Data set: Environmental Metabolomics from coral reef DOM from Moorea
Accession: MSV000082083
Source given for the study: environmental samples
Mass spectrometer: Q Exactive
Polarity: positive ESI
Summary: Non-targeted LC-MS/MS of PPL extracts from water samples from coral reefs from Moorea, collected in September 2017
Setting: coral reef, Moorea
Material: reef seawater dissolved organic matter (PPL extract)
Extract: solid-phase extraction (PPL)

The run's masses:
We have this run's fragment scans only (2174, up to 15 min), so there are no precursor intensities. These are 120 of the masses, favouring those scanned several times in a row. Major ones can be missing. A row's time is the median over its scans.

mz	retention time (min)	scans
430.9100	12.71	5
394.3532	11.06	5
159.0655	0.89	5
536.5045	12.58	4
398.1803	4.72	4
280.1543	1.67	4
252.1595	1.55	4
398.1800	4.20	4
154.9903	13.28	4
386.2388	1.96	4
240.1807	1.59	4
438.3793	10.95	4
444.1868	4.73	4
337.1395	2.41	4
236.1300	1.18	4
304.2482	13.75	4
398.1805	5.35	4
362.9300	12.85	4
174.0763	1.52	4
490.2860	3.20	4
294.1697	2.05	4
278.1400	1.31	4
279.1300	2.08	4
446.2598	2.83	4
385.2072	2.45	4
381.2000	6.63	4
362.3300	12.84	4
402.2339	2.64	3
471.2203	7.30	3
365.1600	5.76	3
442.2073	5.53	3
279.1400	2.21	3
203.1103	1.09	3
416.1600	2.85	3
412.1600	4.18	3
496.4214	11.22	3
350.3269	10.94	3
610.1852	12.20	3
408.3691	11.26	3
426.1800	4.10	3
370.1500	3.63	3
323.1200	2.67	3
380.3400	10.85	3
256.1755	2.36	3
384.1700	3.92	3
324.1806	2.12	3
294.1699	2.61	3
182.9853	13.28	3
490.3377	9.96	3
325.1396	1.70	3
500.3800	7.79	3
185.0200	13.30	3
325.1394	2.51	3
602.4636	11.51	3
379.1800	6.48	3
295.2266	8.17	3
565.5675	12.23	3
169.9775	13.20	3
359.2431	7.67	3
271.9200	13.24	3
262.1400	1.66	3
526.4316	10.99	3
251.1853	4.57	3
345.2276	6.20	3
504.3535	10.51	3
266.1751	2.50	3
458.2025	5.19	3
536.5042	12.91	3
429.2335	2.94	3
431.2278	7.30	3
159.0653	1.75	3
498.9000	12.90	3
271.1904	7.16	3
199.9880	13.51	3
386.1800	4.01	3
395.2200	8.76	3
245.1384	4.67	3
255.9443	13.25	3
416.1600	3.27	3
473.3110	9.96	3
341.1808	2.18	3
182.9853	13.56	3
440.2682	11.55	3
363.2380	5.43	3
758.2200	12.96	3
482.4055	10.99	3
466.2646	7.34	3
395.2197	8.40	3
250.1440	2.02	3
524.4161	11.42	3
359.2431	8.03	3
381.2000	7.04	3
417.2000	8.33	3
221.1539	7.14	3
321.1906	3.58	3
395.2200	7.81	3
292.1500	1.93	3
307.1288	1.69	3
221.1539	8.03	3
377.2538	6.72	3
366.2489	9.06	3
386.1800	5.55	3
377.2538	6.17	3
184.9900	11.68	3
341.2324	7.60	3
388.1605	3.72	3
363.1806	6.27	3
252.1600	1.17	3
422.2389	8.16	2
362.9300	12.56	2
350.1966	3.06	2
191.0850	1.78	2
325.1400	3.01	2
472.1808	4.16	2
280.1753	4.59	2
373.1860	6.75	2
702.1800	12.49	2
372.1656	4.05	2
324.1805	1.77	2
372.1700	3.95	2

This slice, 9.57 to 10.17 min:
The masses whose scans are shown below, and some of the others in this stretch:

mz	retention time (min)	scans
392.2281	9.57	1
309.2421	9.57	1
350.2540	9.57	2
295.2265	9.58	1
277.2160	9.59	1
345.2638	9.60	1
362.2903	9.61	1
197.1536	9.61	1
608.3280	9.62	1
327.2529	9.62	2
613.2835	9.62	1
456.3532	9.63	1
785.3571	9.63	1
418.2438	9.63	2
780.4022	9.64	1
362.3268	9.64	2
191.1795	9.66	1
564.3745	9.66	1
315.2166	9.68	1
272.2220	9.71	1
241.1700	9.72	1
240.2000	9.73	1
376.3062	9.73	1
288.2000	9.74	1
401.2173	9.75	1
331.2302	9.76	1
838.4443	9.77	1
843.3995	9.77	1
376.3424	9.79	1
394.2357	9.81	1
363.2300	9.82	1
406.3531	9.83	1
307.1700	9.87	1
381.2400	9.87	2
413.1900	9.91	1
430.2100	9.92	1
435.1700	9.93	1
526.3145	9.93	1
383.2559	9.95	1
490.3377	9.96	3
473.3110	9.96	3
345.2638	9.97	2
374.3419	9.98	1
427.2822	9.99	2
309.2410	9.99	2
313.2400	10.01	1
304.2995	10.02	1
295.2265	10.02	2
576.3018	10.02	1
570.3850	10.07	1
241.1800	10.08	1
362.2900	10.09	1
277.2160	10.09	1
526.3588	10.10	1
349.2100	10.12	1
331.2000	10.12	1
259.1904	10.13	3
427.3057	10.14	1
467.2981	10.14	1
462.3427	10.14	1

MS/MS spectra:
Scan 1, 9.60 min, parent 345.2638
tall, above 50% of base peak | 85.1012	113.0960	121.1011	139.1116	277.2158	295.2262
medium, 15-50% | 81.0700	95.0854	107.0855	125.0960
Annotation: Tentatively the lipid FA 18:1;O3 methyl ester (C19H36O5, [M+H]+).
Annotated peaks:
81.0700 C6H9+
85.1012 C6H13+
95.0854 C7H11+
107.0855 C8H11+
113.0960 C7H13O+
121.1011 C9H13+
125.0960 C8H13O+
139.1116 C9H15O+
277.2158 C18H29O2+
295.2262 C18H31O3+

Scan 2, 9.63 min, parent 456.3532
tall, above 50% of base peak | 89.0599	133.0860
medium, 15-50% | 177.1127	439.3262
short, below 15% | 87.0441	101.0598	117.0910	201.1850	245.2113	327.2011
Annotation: Likely formula C22H46O8 ([M+NH4]+, ion C22H50NO8+). Likely class: Organooxygen compounds.
Possible structures for C22H46O8 [M+NH4]+ (probability):
CCCCCCCCOCCOCCOCCOCCOCCOCCOCCO 50%
CCCCC(CC)COCCOCCOCCOCCOCCOCCOCCO 7%
none of these 43%
Annotated peaks:
87.0441 C4H7O2+
89.0599 C4H9O2+
101.0598 C5H9O2+
117.0910 C6H13O2+
133.0860 C6H13O3+
177.1127 C8H17O4+
201.1850 C12H25O2+
245.2113 C14H29O3+
327.2011 C14H31O8+
439.3262 C22H47O8+

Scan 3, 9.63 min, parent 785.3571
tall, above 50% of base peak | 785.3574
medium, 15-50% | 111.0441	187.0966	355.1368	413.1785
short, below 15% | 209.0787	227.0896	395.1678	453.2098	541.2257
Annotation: Likely formula C36H58O17 ([M+Na]+, ion C36H58NaO17+).
Annotated peaks:
111.0441 C6H7O2+
187.0966 C9H15O4+
209.0787 C9H14NaO4+
227.0896 C9H16NaO5+
355.1368 C15H24NaO8+
395.1678 C18H28NaO8+
413.1785 C18H30NaO9+
453.2098 C21H34NaO9+
541.2257 C24H38NaO12+
785.3574 C36H58NaO17+ precursor

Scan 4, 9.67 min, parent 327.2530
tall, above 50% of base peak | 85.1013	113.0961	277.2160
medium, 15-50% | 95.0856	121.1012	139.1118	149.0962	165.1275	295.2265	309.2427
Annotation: Appears at about the same time as scan 1, and the two masses fit one molecule, C19H36O5, as [M+H]+ there and [M+H-H2O]+ here. That would make the ion C19H35O4+.
Annotated peaks:
85.1013 C6H13+
95.0856 C7H11+
113.0961 C7H13O+
121.1012 C9H13+
139.1118 C9H15O+
149.0962 C10H13O+
165.1275 C11H17O+
277.2160 C18H29O2+
295.2265 C18H31O3+
309.2427 C19H33O3+

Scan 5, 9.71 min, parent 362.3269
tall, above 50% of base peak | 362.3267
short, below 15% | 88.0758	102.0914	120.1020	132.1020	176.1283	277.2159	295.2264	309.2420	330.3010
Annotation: Composition C20H44NO4+; not identified further. Likely class: Organonitrogen compounds.
Annotated peaks:
88.0758 C4H10NO+
102.0914 C5H12NO+
120.1020 C5H14NO2+
132.1020 C6H14NO2+
176.1283 C8H18NO3+
330.3010 C19H40NO3+
362.3267 C20H44NO4+ precursor

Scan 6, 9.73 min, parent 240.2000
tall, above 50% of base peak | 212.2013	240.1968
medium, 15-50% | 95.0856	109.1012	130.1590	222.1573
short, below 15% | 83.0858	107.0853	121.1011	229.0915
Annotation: No annotation.

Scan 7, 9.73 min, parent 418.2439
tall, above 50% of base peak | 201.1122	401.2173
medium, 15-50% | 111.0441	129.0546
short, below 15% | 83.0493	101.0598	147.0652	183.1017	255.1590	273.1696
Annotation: Composition C20H36NO8+; not identified further. Likely class: Carboxylic acids and derivatives.
Annotated peaks:
83.0493 C5H7O+
101.0598 C5H9O2+
111.0441 C6H7O2+
129.0546 C6H9O3+
183.1017 C10H15O3+
201.1122 C10H17O4+
255.1590 C14H23O4+
273.1696 C14H25O5+
401.2173 C20H33O8+

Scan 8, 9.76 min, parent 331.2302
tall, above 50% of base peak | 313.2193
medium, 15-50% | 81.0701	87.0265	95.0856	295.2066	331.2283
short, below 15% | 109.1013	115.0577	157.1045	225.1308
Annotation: Likely formula C18H34O3S ([M+H]+, ion C18H35O3S+).
Possible structures for C18H34O3S [M+H]+ (probability):
O=C(O)CCCCCCCC1CCC(CCCCCCO)S1 (in silico) 7%
8-[3-[(2R)-2-hydroxyoctyl]thiiran-2-yl]octanoic acid, CCCCCCC(O)CC1SC1CCCCCCCC(=O)O 4%
none of these 89%
Annotated peaks:
81.0701 C6H9+
87.0265 C4H7S+
95.0856 C7H11+
109.1013 C8H13+
115.0577 C6H11S+
157.1045 C9H17S+
313.2193 C18H33O2S+
331.2283 C18H35O3S+ precursor

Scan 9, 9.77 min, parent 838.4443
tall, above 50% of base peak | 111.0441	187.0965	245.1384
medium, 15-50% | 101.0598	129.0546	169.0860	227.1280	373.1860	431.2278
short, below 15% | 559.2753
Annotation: Likely formula C39H64O18 ([M+NH4]+, ion C39H68NO18+).
Annotated peaks:
101.0598 C5H9O2+
111.0441 C6H7O2+
129.0546 C6H9O3+
169.0860 C9H13O3+
187.0965 C9H15O4+
227.1280 C12H19O4+
245.1384 C12H21O5+
373.1860 C18H29O8+
431.2278 C21H35O9+
559.2753 C27H43O12+

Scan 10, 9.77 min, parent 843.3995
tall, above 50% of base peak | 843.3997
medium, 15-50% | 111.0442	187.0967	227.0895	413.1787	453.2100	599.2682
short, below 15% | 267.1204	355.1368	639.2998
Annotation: Elutes with scan 9, and together they fit one molecule, C39H64O18, as [M+NH4]+ there and [M+Na]+ here. The ion is then C39H64NaO18+.
Annotated peaks:
111.0442 C6H7O2+
187.0967 C9H15O4+
227.0895 C9H16NaO5+
267.1204 C12H20NaO5+
355.1368 C15H24NaO8+
413.1787 C18H30NaO9+
453.2100 C21H34NaO9+
843.3997 C39H64NaO18+ precursor

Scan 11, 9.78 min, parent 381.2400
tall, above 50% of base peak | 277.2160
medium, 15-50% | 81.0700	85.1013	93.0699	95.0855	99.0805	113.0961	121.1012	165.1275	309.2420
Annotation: Low-mass fragments fit 165.1275 C11H17O+, 121.1012 C9H13+, 113.0961 C7H13O+, 99.0805 C6H11O+, 95.0855 C7H11+, 93.0699 C7H9+, 85.1013 C6H13+, 81.0700 C6H9+. Ranked ion formulas (unconfirmed): C23H34NaO3+ 0.18.

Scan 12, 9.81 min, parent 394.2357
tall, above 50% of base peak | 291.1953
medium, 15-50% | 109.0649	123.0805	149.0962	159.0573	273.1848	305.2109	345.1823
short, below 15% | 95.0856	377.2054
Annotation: Best ion formula, uncertain: C19H37ClNO5+.
Annotated peaks:
95.0856 C7H11+
109.0649 C7H9O+
123.0805 C8H11O+
149.0962 C10H13O+
159.0573 C8H12ClO+
345.1823 C18H30ClO4+

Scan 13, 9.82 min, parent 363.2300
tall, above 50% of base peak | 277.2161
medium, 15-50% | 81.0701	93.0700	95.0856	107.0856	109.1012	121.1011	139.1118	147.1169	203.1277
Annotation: Low-mass fragments fit 147.1169 C11H15+, 139.1118 C9H15O+, 121.1011 C9H13+, 109.1012 C8H13+, 107.0856 C8H11+, 95.0856 C7H11+, 93.0700 C7H9+, 81.0701 C6H9+. Ranked ion formulas (unconfirmed): C18H36O5P+ 0.27.

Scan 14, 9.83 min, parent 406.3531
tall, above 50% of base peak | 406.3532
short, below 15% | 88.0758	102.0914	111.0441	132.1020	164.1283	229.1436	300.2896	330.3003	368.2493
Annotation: Likely formula C22H48NO5 ([M]+, ion C22H48NO5+).
Annotated peaks:
88.0758 C4H10NO+
102.0914 C5H12NO+
111.0441 C6H7O2+
132.1020 C6H14NO2+
164.1283 C7H18NO3+
300.2896 C18H38NO2+
330.3003 C19H40NO3+
406.3532 C22H48NO5+ precursor

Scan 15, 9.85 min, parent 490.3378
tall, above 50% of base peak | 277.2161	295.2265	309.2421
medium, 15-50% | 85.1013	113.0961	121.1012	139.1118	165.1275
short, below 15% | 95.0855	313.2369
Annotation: Ranked ion formulas (unconfirmed): C25H48NO8+ 0.68. Under C25H48NO8+: assigned ions: 313.2369 C18H33O4+, 309.2421 C19H33O3+, 295.2265 C18H31O3+, 165.1275 C11H17O+, 139.1118 C9H15O+, 121.1012 C9H13+, 113.0961 C7H13O+, 95.0855 C7H11+, 85.1013 C6H13+.

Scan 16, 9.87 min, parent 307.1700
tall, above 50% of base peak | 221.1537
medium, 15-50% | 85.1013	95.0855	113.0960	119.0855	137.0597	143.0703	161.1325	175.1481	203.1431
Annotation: Low-mass fragments fit 161.1325 C12H17+, 143.0703 C7H11O3+, 119.0855 C9H11+, 113.0960 C7H13O+, 95.0855 C7H11+, 85.1013 C6H13+. Ranked ion formulas (unconfirmed): C21H23O2+ 0.46.

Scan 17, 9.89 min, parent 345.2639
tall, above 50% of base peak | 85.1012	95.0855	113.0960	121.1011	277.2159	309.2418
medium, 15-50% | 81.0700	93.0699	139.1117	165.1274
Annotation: Tentatively the lipid FA 18:1;O3 methyl ester (C19H36O5, [M+H]+).
Annotated peaks:
81.0700 C6H9+
85.1012 C6H13+
93.0699 C7H9+
95.0855 C7H11+
113.0960 C7H13O+
121.1011 C9H13+
139.1117 C9H15O+
165.1274 C11H17O+
277.2159 C18H29O2+
309.2418 C19H33O3+

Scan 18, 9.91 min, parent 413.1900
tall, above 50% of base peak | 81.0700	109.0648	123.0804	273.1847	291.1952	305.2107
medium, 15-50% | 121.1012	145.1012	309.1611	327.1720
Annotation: Low-mass fragments fit 145.1012 C11H13+, 123.0804 C8H11O+, 121.1012 C9H13+, 109.0648 C7H9O+, 81.0700 C6H9+.

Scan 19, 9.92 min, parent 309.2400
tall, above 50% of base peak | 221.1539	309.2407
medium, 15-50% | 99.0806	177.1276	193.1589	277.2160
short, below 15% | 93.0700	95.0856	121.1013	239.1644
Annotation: Low-mass fragments fit 99.0806 C6H11O+, 95.0856 C7H11+, 93.0700 C7H9+.

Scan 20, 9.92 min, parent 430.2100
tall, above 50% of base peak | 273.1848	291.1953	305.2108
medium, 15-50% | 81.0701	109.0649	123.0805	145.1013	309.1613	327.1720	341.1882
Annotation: Low-mass fragments fit 145.1013 C11H13+, 123.0805 C8H11O+, 109.0649 C7H9O+, 81.0701 C6H9+. Ranked ion formulas (unconfirmed): C24H29N3NaO3+ 0.18.

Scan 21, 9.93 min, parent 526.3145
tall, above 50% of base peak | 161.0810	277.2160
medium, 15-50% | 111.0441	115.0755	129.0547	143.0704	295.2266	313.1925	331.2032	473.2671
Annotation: Ranked ion formulas (unconfirmed): C24H49NO9P+ 0.82; C29H45NNaO6+ 0.09. If right, neutral C24H48NO9P, [M+H]+. Under C24H49NO9P+: assigned product ions: 473.2671 C24H42O7P+, 331.2032 C17H32O4P+, 295.2266 C18H31O3+, 277.2160 C18H29O2+, 161.0810 C7H13O4+, 143.0704 C7H11O3+, 129.0547 C6H9O3+, 115.0755 C6H11O2+, 111.0441 C6H7O2+.

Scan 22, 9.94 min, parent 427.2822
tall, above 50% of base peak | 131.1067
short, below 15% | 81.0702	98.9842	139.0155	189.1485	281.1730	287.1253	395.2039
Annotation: Best ion formula, uncertain: C22H44KO5+. This ion alone may not settle the call.
Annotated peaks:
98.9842 C2H4KO2+
131.1067 C7H15O2+
139.0155 C5H8KO2+
189.1485 C10H21O3+
287.1253 C12H24KO5+

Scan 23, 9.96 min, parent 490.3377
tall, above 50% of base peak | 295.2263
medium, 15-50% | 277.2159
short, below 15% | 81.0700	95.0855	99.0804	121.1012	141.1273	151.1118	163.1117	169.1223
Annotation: Ranked ion formulas (unconfirmed): C25H48NO8+ 0.74. Under C25H48NO8+: assigned ions: 295.2263 C18H31O3+, 169.1223 C10H17O2+, 163.1117 C11H15O+, 151.1118 C10H15O+, 141.1273 C9H17O+, 121.1012 C9H13+, 99.0804 C6H11O+, 95.0855 C7H11+, 81.0700 C6H9+.

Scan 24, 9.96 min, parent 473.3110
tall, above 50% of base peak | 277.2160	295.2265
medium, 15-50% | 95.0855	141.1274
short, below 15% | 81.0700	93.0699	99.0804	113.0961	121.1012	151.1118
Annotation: Ranked ion formulas (unconfirmed): C25H45O8+ 0.86. If right, neutral C25H44O8, [M+H]+. Under C25H45O8+: fragment formulas: 295.2265 C18H31O3+, 277.2160 C18H29O2+, 151.1118 C10H15O+, 141.1274 C9H17O+, 121.1012 C9H13+, 113.0961 C7H13O+, 99.0804 C6H11O+, 95.0855 C7H11+, 93.0699 C7H9+, 81.0700 C6H9+.

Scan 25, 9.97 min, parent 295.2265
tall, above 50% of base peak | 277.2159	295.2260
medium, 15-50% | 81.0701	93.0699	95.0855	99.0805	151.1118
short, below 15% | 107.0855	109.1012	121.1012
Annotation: Composition C18H31O3+; not identified further.
Annotated peaks:
81.0701 C6H9+
93.0699 C7H9+
95.0855 C7H11+
99.0805 C6H11O+
107.0855 C8H11+
109.1012 C8H13+
121.1012 C9H13+
151.1118 C10H15O+
277.2159 C18H29O2+
295.2260 C18H31O3+ precursor

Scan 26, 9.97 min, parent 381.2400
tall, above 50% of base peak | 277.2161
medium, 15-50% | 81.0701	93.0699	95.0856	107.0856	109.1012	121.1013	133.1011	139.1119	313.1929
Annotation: Low-mass fragments fit 139.1119 C9H15O+, 133.1011 C10H13+, 121.1013 C9H13+, 109.1012 C8H13+, 107.0856 C8H11+, 95.0856 C7H11+, 93.0699 C7H9+, 81.0701 C6H9+. Ranked ion formulas (unconfirmed): C18H38O6P+ 0.33; C23H34NaO3+ 0.09.

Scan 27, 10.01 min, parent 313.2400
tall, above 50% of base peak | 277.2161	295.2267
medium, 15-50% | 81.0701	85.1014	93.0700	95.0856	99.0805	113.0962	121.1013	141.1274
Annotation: Low-mass fragments fit 121.1013 C9H13+, 113.0962 C7H13O+, 99.0805 C6H11O+, 95.0856 C7H11+, 93.0700 C7H9+, 85.1014 C6H13+, 81.0701 C6H9+.

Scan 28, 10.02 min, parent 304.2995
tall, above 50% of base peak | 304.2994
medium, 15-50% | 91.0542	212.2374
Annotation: [M]+ of C21H38N: Benzododecinium, CCCCCCCCCCCC[N+](C)(C)Cc1ccccc1, or an isomer much like it. Likely class: Benzene and substituted derivatives.
Annotated peaks:
91.0542 C7H7+
212.2374 C14H30N+
304.2994 C21H38N+ precursor

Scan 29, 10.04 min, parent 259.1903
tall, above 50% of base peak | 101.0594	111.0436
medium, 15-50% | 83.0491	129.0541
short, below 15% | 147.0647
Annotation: Likely formula C14H26O4 ([M+H]+, ion C14H27O4+). Likely class: Fatty Acyls.
Possible structures for C14H26O4 [M+H]+ (probability):
Diisobutyl adipate, CC(C)COC(=O)CCCCC(=O)OCC(C)C 25%
dibutyladipate, CCCCOC(=O)CCCCC(=O)OCCCC 14%
none of these 61%
Annotated peaks:
83.0491 C5H7O+
101.0594 C5H9O2+
111.0436 C6H7O2+
129.0541 C6H9O3+
147.0647 C6H11O4+

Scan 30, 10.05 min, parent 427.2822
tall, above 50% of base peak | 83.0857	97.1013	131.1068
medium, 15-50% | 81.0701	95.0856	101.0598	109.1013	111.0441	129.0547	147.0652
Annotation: Low-mass fragments fit 147.0652 C6H11O4+, 131.1068 C7H15O2+, 129.0547 C6H9O3+, 111.0441 C6H7O2+, 109.1013 C8H13+, 101.0598 C5H9O2+, 97.1013 C7H13+, 95.0856 C7H11+, 83.0857 C6H11+, 81.0701 C6H9+. Ranked ion formulas (unconfirmed): C20H44O7P+ 0.19; C25H40NaO4+ 0.09.

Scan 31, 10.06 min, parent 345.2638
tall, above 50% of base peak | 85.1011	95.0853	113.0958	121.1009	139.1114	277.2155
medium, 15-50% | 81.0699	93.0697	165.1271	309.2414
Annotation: Tentatively the lipid FA 18:1;O3 methyl ester (C19H36O5, [M+H]+).
Annotated peaks:
81.0699 C6H9+
85.1011 C6H13+
93.0697 C7H9+
95.0853 C7H11+
113.0958 C7H13O+
121.1009 C9H13+
139.1114 C9H15O+
165.1271 C11H17O+
277.2155 C18H29O2+

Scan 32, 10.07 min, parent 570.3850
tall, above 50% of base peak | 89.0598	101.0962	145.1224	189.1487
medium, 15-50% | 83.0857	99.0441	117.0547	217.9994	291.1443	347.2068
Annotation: Likely formula C27H52O11 ([M+NH4]+, ion C27H56NO11+).
Possible structures for C27H52O11 [M+NH4]+ (probability):
CCCCOCCOCCOCCOCCOC(=O)CCCC(=O)OCCOCCOCCOCCCC (in silico) 13%
none of these 87%
Annotated peaks:
83.0857 C6H11+
89.0598 C4H9O2+
99.0441 C5H7O2+
101.0962 C6H13O+
117.0547 C5H9O3+
145.1224 C8H17O2+
189.1487 C10H21O3+
291.1443 C13H23O7+

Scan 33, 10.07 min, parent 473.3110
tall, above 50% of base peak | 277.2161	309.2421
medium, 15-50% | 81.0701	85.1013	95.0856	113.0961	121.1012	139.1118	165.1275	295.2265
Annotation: Ranked ion formulas (unconfirmed): C25H45O8+ 0.88. If right, neutral C25H44O8, [M+H]+. Under C25H45O8+: assigned ions: 309.2421 C19H33O3+, 295.2265 C18H31O3+, 277.2161 C18H29O2+, 165.1275 C11H17O+, 139.1118 C9H15O+, 121.1012 C9H13+, 113.0961 C7H13O+, 95.0856 C7H11+, 85.1013 C6H13+, 81.0701 C6H9+.

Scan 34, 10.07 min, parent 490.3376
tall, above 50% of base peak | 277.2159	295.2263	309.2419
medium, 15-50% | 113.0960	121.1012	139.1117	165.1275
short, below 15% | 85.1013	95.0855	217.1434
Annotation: Low-mass fragments fit 165.1275 C11H17O+, 139.1117 C9H15O+, 121.1012 C9H13+, 113.0960 C7H13O+, 95.0855 C7H11+, 85.1013 C6H13+.

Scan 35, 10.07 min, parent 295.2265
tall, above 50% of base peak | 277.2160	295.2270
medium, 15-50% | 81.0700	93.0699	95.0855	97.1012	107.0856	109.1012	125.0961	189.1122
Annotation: Composition C18H31O3+; not identified further.
Annotated peaks:
81.0700 C6H9+
93.0699 C7H9+
95.0855 C7H11+
97.1012 C7H13+
107.0856 C8H11+
109.1012 C8H13+
125.0961 C8H13O+
277.2160 C18H29O2+
295.2270 C18H31O3+ precursor

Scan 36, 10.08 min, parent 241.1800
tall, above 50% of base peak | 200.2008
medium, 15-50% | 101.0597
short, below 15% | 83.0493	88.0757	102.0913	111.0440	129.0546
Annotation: Composition C14H25O3+; not identified further. This ion alone may not settle the call. Much of the strong signal is not assigned to this ion.

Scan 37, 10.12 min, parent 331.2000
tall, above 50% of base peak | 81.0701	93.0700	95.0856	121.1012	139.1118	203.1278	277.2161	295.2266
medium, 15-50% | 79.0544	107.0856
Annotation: Low-mass fragments fit 139.1118 C9H15O+, 121.1012 C9H13+, 107.0856 C8H11+, 95.0856 C7H11+, 93.0700 C7H9+, 81.0701 C6H9+, 79.0544 C6H7+.

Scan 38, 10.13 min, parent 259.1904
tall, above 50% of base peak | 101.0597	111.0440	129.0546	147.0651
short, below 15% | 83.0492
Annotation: Likely Mono(2-ethylhexyl) adipate, CCCCC(CC)COC(=O)CCCCC(=O)O or a close isomer (C14H26O4, [M+H]+). Likely class: Fatty Acyls.
Possible structures for C14H26O4 [M+H]+ (probability):
Mono(2-ethylhexyl) adipate, CCCCC(CC)COC(=O)CCCCC(=O)O 20%
Diisobutyl adipate, CC(C)COC(=O)CCCCC(=O)OCC(C)C 4%
none of these 76%
Annotated peaks:
83.0492 C5H7O+
101.0597 C5H9O2+
111.0440 C6H7O2+
129.0546 C6H9O3+
147.0651 C6H11O4+

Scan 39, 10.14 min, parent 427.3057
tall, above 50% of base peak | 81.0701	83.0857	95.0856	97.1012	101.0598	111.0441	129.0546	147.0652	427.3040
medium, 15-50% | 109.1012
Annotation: Best ion formula, uncertain: C24H43O6+.
Annotated peaks:
81.0701 C6H9+
83.0857 C6H11+
95.0856 C7H11+
97.1012 C7H13+
101.0598 C5H9O2+
109.1012 C8H13+
111.0441 C6H7O2+
129.0546 C6H9O3+
147.0652 C6H11O4+
427.3040 C24H43O6+ precursor

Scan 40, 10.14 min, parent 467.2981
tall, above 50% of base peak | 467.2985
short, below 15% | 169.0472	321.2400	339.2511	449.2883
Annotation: Likely formula C24H44O7 ([M+Na]+, ion C24H44NaO7+). Likely class: Fatty Acyls.
Possible structures for C24H44O7 [M+Na]+ (probability):
9-(5-carboxypentanoyloxy)-10-hydroxyoctadecanoic acid, CCCCCCCCC(O)C(CCCCCCCC(=O)O)OC(=O)CCCCC(=O)O 16%
CCCCCCC(O)CC=CCCCCCCCC(=O)OC(CO)C1OCC(O)C1O 6%
none of these 78%
Annotated peaks:
169.0472 C6H10NaO4+
321.2400 C18H34NaO3+
339.2511 C18H36NaO4+
449.2883 C24H42NaO6+
467.2985 C24H44NaO7+ precursor

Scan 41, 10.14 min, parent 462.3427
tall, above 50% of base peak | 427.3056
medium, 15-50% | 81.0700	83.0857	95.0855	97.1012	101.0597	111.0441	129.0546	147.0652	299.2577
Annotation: Comes out with scan 40, and the two masses fit one molecule, C24H44O7, as [M+Na]+ there and [M+NH4]+ here. The ion is then C24H48NO7+.
Annotated peaks:
81.0700 C6H9+
83.0857 C6H11+
95.0855 C7H11+
97.1012 C7H13+
101.0597 C5H9O2+
111.0441 C6H7O2+
129.0546 C6H9O3+
147.0652 C6H11O4+
299.2577 C18H35O3+
427.3056 C24H43O6+

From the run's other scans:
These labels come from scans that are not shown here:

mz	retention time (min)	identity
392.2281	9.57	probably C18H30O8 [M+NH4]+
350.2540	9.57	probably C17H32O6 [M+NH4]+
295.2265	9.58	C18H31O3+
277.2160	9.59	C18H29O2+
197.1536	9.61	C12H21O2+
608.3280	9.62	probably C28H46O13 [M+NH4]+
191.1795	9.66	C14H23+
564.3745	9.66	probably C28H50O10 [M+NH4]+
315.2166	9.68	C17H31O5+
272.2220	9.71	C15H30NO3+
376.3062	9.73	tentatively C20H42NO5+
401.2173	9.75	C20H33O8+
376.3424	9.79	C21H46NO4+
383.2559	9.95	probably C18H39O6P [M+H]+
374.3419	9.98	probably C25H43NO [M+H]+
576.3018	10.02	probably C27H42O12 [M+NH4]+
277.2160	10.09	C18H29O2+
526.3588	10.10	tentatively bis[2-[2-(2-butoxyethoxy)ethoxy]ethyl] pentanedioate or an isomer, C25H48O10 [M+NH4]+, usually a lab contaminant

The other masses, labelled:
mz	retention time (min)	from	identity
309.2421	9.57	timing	probably [M+H-2H2O]+ of the molecule that gives 345.2638 (tentatively FA 18:1;O3 methyl ester)
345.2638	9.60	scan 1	tentatively FA 18:1;O3 methyl ester, C19H36O5 [M+H]+
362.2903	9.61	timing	probably [M+NH4]+ of the molecule that gives 345.2638 (tentatively FA 18:1;O3 methyl ester)
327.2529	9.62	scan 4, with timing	probably [M+H-H2O]+ of the molecule that gives 345.2638 (tentatively FA 18:1;O3 methyl ester)
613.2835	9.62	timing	probably [M+Na]+ of the molecule that gives 608.3280 (C28H46O13)
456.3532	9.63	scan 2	probably C22H46O8 [M+NH4]+
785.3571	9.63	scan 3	probably C36H58O17 [M+Na]+
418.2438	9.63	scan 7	C20H36NO8+
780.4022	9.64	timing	probably [M+NH4]+ of the molecule that gives 785.3571 (C36H58O17)
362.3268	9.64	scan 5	C20H44NO4+
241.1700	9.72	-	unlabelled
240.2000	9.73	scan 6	unlabelled
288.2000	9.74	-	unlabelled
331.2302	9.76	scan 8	probably C18H34O3S [M+H]+
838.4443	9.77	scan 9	probably C39H64O18 [M+NH4]+
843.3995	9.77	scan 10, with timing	probably [M+Na]+ of the molecule that gives 838.4443 (C39H64O18)
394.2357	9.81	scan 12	tentatively C19H37ClNO5+
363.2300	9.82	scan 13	unlabelled
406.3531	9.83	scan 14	probably C22H48NO5 [M]+
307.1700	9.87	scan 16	unlabelled
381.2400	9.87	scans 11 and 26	unlabelled
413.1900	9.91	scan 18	unlabelled
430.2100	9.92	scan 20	unlabelled
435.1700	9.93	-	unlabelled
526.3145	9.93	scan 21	unlabelled
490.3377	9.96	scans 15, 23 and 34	unlabelled
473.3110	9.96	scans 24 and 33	unlabelled
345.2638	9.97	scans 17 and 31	tentatively FA 18:1;O3 methyl ester, C19H36O5 [M+H]+
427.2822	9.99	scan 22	tentatively C22H44KO5+
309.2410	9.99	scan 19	unlabelled
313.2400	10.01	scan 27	unlabelled
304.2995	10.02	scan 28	Benzododecinium or an isomer, C21H38N [M]+, usually a lab contaminant
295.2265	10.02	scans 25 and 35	C18H31O3+
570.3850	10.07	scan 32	probably C27H52O11 [M+NH4]+
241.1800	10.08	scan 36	probably C14H25O3+ (the spectrum may be mixed)
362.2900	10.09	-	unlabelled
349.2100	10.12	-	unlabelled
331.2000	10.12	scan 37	unlabelled
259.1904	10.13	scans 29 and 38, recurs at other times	likely Mono(2-ethylhexyl) adipate or an isomer, C14H26O4 [M+H]+, usually a lab contaminant (perhaps background, or a peak's tail)
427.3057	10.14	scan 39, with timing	probably [M+H-H2O]+ of the molecule that gives 462.3427 (C24H44O7)
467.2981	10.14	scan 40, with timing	probably [M+Na]+ of the molecule that gives 462.3427 (C24H44O7)
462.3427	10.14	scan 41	probably C24H44O7 [M+NH4]+

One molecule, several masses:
- At 9.60 min, 4 masses probably come from one molecule, tentatively FA 18:1;O3 methyl ester (C19H36O5): 345.2638 [M+H]+, 362.2903 [M+NH4]+, 327.2529 [M+H-H2O]+ and 309.2421 [M+H-2H2O]+.
- At 9.62 min, 2 masses probably come from one molecule, C28H46O13: 608.3280 [M+NH4]+ and 613.2835 [M+Na]+.
- At 9.63 min, 2 masses probably come from one molecule, C36H58O17: 785.3571 [M+Na]+ and 780.4022 [M+NH4]+.
- At 9.77 min, 2 masses probably come from one molecule, C39H64O18: 838.4443 [M+NH4]+ and 843.3995 [M+Na]+.
- At 10.14 min, 3 masses probably come from one molecule, C24H44O7: 462.3427 [M+NH4]+, 467.2981 [M+Na]+ and 427.3057 [M+H-H2O]+.